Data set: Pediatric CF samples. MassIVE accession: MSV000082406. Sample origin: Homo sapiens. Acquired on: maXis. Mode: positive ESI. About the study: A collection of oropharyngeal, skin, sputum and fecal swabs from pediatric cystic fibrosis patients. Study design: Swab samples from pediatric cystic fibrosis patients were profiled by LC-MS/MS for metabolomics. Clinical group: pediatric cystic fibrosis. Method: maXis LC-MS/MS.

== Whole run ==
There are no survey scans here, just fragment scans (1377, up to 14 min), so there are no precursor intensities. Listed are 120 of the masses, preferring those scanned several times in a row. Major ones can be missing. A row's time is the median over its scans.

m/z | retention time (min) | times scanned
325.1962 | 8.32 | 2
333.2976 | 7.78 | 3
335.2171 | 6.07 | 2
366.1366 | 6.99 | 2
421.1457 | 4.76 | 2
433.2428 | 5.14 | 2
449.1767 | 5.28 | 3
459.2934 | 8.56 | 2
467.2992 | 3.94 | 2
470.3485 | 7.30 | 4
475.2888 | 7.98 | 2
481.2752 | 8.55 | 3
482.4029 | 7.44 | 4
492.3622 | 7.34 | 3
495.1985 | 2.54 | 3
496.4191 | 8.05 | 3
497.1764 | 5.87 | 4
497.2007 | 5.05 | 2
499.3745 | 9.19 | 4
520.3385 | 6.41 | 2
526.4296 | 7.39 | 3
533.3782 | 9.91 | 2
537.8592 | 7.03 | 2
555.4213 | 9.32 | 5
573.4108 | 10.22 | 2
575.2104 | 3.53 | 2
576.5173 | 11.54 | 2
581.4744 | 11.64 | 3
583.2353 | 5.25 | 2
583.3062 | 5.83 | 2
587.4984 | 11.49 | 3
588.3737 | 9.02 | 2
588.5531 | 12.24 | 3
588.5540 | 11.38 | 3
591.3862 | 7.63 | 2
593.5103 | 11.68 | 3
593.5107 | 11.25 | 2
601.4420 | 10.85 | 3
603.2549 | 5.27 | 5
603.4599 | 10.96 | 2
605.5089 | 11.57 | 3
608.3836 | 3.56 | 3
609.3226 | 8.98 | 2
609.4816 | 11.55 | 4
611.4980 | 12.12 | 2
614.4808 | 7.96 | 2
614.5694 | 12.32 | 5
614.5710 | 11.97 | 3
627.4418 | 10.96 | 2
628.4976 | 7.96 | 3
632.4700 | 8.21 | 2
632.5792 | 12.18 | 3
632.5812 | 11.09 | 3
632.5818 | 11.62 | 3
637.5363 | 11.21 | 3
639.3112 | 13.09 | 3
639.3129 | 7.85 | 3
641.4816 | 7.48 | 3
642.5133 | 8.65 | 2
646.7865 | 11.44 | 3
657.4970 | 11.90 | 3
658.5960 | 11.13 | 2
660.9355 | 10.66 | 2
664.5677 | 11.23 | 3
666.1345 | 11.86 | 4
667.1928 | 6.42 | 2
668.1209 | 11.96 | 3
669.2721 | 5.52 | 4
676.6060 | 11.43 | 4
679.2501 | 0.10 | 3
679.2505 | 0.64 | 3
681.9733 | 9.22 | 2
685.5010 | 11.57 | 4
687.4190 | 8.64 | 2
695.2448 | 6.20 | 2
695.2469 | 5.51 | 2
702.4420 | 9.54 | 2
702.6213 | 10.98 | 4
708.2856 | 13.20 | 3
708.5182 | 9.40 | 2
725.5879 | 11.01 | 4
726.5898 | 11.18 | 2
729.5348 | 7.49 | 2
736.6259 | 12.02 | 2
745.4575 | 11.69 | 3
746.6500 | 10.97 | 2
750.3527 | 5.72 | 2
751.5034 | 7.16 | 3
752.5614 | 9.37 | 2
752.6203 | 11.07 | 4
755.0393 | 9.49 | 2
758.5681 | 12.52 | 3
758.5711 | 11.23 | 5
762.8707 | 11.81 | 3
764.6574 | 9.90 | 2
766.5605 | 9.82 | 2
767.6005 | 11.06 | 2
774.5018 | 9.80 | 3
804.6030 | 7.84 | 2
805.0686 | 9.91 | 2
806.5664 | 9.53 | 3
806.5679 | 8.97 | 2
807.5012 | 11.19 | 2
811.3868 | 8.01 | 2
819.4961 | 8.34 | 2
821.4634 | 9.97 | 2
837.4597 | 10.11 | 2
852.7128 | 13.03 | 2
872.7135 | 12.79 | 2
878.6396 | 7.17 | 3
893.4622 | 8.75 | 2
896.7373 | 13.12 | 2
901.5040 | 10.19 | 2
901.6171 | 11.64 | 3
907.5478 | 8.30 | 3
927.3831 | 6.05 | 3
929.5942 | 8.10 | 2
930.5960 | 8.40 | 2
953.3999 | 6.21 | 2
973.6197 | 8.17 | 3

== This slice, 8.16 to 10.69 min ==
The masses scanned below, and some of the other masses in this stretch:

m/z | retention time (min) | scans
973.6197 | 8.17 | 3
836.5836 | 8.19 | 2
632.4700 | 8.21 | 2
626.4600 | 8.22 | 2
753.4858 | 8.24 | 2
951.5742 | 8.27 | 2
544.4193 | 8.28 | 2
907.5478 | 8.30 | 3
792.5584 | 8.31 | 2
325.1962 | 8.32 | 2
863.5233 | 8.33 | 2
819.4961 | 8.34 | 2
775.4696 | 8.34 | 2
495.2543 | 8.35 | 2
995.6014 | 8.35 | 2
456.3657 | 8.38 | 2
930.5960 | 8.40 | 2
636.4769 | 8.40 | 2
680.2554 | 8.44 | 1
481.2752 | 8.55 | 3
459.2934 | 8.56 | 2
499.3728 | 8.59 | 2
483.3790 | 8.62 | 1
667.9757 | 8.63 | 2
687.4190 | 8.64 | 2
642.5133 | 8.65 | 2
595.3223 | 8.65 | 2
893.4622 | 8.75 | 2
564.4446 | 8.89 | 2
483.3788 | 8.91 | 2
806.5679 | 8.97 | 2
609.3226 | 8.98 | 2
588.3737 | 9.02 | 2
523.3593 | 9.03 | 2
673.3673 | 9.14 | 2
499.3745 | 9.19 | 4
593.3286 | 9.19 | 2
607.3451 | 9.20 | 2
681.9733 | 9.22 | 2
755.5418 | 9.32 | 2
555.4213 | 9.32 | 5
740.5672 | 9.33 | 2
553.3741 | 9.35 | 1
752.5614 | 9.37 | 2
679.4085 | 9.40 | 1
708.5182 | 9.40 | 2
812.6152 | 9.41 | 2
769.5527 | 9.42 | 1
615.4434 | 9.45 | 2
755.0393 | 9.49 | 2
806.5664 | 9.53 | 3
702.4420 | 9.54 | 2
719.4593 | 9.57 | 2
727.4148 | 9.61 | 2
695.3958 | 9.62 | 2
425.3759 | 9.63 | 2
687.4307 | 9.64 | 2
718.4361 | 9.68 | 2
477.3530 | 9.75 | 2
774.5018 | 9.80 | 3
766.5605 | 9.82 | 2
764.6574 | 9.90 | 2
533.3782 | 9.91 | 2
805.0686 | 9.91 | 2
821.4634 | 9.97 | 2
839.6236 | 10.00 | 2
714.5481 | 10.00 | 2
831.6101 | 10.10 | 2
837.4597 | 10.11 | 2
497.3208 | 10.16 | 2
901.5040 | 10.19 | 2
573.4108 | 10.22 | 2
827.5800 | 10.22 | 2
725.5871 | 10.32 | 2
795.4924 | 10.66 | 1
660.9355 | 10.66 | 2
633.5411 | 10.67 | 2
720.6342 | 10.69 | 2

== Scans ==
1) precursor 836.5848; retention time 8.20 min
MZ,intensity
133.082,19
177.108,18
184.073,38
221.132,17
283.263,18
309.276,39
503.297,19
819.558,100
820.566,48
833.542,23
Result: Neutral losses: NH3 to 819.558. No confident formula. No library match.

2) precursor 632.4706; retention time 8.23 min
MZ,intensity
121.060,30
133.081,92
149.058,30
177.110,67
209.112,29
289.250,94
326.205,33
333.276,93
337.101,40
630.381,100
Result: No confident formula. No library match.

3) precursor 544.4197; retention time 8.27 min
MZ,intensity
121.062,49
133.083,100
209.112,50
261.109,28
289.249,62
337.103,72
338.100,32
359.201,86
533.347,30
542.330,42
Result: Tentative composition C30H58NO7+. Much of the strong signal is not assigned to this ion.

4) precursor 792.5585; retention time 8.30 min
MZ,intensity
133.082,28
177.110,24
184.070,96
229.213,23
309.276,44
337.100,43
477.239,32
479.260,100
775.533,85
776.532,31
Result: Neutral losses: NH3 to 775.533. No confident formula. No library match.

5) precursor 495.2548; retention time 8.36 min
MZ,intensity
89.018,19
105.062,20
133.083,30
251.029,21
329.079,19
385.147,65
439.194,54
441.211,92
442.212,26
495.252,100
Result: Neutral losses: C4H8 to 439.194. No confident formula. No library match.

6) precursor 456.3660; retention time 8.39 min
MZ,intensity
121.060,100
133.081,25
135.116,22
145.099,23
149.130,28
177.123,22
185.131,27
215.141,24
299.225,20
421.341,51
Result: Small ions: 135.116 C10H15+. No confident formula. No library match.

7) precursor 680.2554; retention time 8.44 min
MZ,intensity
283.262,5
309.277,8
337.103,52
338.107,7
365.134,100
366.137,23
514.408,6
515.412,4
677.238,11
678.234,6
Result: Ranked ion formulas (unconfirmed): C36H39N3NaO9+ 0.10. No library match.

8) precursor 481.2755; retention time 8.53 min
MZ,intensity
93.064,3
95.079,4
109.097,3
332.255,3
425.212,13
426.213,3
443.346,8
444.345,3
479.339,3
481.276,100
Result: Ion formula C24H42NaO8+; adduct and structure open. This ion alone may not settle the call.

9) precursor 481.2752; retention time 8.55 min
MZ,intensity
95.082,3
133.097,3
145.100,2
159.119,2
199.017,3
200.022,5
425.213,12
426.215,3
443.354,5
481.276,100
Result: Tentative composition C24H42NaO8+. This ion alone may not settle the call.

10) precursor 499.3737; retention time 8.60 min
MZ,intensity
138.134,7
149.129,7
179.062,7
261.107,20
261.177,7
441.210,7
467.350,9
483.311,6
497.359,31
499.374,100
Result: Tentative composition C30H52NaO4+.

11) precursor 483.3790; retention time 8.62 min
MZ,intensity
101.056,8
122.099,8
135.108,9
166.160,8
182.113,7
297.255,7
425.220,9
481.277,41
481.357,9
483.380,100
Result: No confident formula. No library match.

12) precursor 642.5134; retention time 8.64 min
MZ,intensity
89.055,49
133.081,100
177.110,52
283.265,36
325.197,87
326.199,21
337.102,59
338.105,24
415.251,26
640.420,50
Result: Tentative composition C33H72NO10+. This spectrum alone may not be enough to confirm it.

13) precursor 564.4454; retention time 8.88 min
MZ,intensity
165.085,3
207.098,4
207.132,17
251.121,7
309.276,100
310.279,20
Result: Ion formula C30H62NO8+; adduct and structure open. Much of the strong signal is not assigned to this ion.

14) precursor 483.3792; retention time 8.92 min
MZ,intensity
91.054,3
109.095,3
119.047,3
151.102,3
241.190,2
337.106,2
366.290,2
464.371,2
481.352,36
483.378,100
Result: Tentative composition C30H52NaO3+. A better scan would help confirm this.

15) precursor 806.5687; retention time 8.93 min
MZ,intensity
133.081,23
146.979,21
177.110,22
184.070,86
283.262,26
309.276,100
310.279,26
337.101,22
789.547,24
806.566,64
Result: Tentative composition C46H81NO8P+.

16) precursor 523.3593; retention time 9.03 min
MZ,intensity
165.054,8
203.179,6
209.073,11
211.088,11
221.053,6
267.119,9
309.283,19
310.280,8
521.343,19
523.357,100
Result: Tentative composition C28H52NaO7+. A better scan would help confirm this.

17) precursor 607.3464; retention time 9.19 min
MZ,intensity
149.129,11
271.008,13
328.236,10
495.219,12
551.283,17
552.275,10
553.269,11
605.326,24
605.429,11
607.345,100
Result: Neutral losses: C4H8 to 551.283. No confident formula. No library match.

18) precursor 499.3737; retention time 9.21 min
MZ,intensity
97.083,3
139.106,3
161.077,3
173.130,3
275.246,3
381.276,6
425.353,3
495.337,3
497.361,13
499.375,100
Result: Tentative composition C30H52NaO4+.

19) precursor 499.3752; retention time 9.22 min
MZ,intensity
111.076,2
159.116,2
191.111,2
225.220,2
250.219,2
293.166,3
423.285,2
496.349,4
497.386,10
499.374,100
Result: Tentative composition C30H52NaO4+. A better scan would help confirm this.

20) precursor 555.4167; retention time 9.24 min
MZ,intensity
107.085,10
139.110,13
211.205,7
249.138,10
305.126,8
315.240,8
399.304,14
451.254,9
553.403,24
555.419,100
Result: Small ions: 107.085 C8H11+. No confident formula. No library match.

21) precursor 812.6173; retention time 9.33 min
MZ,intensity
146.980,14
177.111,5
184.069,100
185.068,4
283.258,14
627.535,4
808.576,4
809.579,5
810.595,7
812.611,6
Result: Tentative composition C46H87NO8P+. A better scan would help confirm this.

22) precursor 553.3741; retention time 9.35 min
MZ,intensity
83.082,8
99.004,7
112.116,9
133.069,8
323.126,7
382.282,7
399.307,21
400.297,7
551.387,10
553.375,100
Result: No confident formula. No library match.

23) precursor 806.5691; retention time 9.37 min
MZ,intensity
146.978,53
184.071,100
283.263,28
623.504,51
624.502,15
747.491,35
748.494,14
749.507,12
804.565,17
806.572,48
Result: Tentative composition C46H81NO8P+.

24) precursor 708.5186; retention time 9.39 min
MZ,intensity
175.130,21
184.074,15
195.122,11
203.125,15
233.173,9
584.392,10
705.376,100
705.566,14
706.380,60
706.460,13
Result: Tentative composition C37H75NO9P+. A better scan would help confirm this. Much of the strong signal is not assigned to this ion.

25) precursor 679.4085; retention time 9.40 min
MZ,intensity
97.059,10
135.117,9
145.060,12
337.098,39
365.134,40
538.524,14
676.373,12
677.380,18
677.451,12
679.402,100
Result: Small ions: 145.060 C5H9N2O3+, 135.117 C10H15+. No confident formula. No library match.

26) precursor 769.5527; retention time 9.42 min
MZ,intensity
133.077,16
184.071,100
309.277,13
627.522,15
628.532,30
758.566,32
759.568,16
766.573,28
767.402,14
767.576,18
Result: Neutral losses: C2H8NO4P to 628.532. No confident formula. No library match.

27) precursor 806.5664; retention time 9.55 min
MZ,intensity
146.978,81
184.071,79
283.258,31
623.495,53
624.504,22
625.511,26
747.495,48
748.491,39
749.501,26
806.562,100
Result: Tentative composition C46H81NO8P+.

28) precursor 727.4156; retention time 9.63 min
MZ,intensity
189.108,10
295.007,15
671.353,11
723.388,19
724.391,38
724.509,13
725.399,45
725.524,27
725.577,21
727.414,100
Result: Neutral losses: C4H8 to 671.353. No confident formula. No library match.

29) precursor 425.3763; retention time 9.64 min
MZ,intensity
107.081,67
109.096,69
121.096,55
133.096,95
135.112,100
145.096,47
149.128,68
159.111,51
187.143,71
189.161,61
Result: Ion formula C30H49O+; adduct and structure open. Much of the strong signal is not assigned to this ion.

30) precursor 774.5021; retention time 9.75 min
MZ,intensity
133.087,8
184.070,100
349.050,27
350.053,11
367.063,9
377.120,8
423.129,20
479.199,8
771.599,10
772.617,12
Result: Tentative composition C44H73NO8P+.

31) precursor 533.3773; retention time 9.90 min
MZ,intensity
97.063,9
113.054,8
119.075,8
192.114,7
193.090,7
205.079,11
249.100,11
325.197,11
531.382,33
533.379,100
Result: Tentative composition C30H54NaO6+. A better scan would help confirm this.

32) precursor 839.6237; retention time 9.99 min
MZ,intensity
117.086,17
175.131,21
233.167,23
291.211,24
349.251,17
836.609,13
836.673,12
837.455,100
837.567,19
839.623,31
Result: Tentative composition C47H88N2O8P+.

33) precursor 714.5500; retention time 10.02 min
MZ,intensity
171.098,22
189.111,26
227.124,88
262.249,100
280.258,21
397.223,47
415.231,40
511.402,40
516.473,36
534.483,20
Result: Ion formula C40H76NO9+; adduct and structure open. A better scan would help confirm this. Much of the strong signal is not assigned to this ion.

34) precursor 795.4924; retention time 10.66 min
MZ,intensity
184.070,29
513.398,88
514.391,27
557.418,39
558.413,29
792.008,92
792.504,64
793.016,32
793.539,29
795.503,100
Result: No confident formula. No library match.

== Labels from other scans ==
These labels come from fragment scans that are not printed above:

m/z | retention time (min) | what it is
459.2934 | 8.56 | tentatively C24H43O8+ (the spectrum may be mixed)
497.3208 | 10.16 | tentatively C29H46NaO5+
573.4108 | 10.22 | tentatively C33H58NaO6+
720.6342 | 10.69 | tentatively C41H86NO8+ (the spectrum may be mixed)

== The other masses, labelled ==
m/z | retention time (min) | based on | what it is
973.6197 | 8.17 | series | likely an ethoxylated polymer, in a series with steps of C2H4O
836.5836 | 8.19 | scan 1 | no label
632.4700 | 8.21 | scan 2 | no label
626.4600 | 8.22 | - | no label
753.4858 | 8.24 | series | likely an ethoxylated polymer, in a series with steps of C2H4O
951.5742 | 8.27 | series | likely an ethoxylated polymer, in a series with steps of C2H4O
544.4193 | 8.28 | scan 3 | tentatively C30H58NO7+ (the spectrum may be mixed)
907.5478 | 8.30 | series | likely an ethoxylated polymer, in a series with steps of C2H4O
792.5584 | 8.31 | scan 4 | no label
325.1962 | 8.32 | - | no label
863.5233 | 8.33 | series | likely an ethoxylated polymer, in a series with steps of C2H4O
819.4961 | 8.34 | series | likely an ethoxylated polymer, in a series with steps of C2H4O
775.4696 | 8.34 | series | likely an ethoxylated polymer, in a series with steps of C2H4O
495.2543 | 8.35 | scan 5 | no label
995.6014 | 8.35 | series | likely an ethoxylated polymer, in a series with steps of C2H4O
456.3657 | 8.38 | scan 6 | no label
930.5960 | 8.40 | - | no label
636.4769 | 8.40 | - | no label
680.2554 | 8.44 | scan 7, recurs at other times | no label (perhaps background, or a peak's tail)
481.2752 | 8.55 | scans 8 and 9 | probably C24H42NaO8+
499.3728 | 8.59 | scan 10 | tentatively C30H52NaO4+
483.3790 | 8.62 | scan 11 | no label
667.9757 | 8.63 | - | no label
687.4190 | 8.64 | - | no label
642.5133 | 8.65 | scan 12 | tentatively C33H72NO10+
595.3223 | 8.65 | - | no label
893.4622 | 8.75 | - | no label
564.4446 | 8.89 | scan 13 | probably C30H62NO8+ (the spectrum may be mixed)
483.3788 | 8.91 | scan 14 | tentatively C30H52NaO3+
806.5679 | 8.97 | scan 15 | tentatively C46H81NO8P+
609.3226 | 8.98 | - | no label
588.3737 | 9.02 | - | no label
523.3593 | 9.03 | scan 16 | tentatively C28H52NaO7+
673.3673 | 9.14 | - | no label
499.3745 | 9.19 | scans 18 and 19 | tentatively C30H52NaO4+
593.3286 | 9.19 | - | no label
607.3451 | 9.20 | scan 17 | no label
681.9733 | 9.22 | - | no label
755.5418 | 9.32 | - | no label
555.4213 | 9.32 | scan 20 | no label
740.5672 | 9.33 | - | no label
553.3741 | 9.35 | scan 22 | no label
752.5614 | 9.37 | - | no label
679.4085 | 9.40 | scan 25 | no label
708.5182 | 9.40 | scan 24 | tentatively C37H75NO9P+ (the spectrum may be mixed)
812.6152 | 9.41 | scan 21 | tentatively C46H87NO8P+
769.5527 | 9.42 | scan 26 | no label
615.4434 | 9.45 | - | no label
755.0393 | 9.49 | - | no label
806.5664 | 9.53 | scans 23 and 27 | tentatively C46H81NO8P+
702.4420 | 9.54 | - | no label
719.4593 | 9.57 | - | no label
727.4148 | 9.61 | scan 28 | no label
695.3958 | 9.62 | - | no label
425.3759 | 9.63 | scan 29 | probably C30H49O+ (the spectrum may be mixed)
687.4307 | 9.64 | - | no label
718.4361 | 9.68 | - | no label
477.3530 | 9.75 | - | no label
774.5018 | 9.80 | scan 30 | tentatively C44H73NO8P+
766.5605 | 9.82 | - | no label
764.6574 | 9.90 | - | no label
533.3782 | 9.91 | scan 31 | tentatively C30H54NaO6+
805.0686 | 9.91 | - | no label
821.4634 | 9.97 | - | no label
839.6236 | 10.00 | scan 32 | tentatively C47H88N2O8P+
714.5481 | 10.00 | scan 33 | probably C40H76NO9+ (the spectrum may be mixed)
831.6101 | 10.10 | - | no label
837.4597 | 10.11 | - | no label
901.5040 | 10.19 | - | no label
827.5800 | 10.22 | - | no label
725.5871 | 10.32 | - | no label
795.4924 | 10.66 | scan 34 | no label
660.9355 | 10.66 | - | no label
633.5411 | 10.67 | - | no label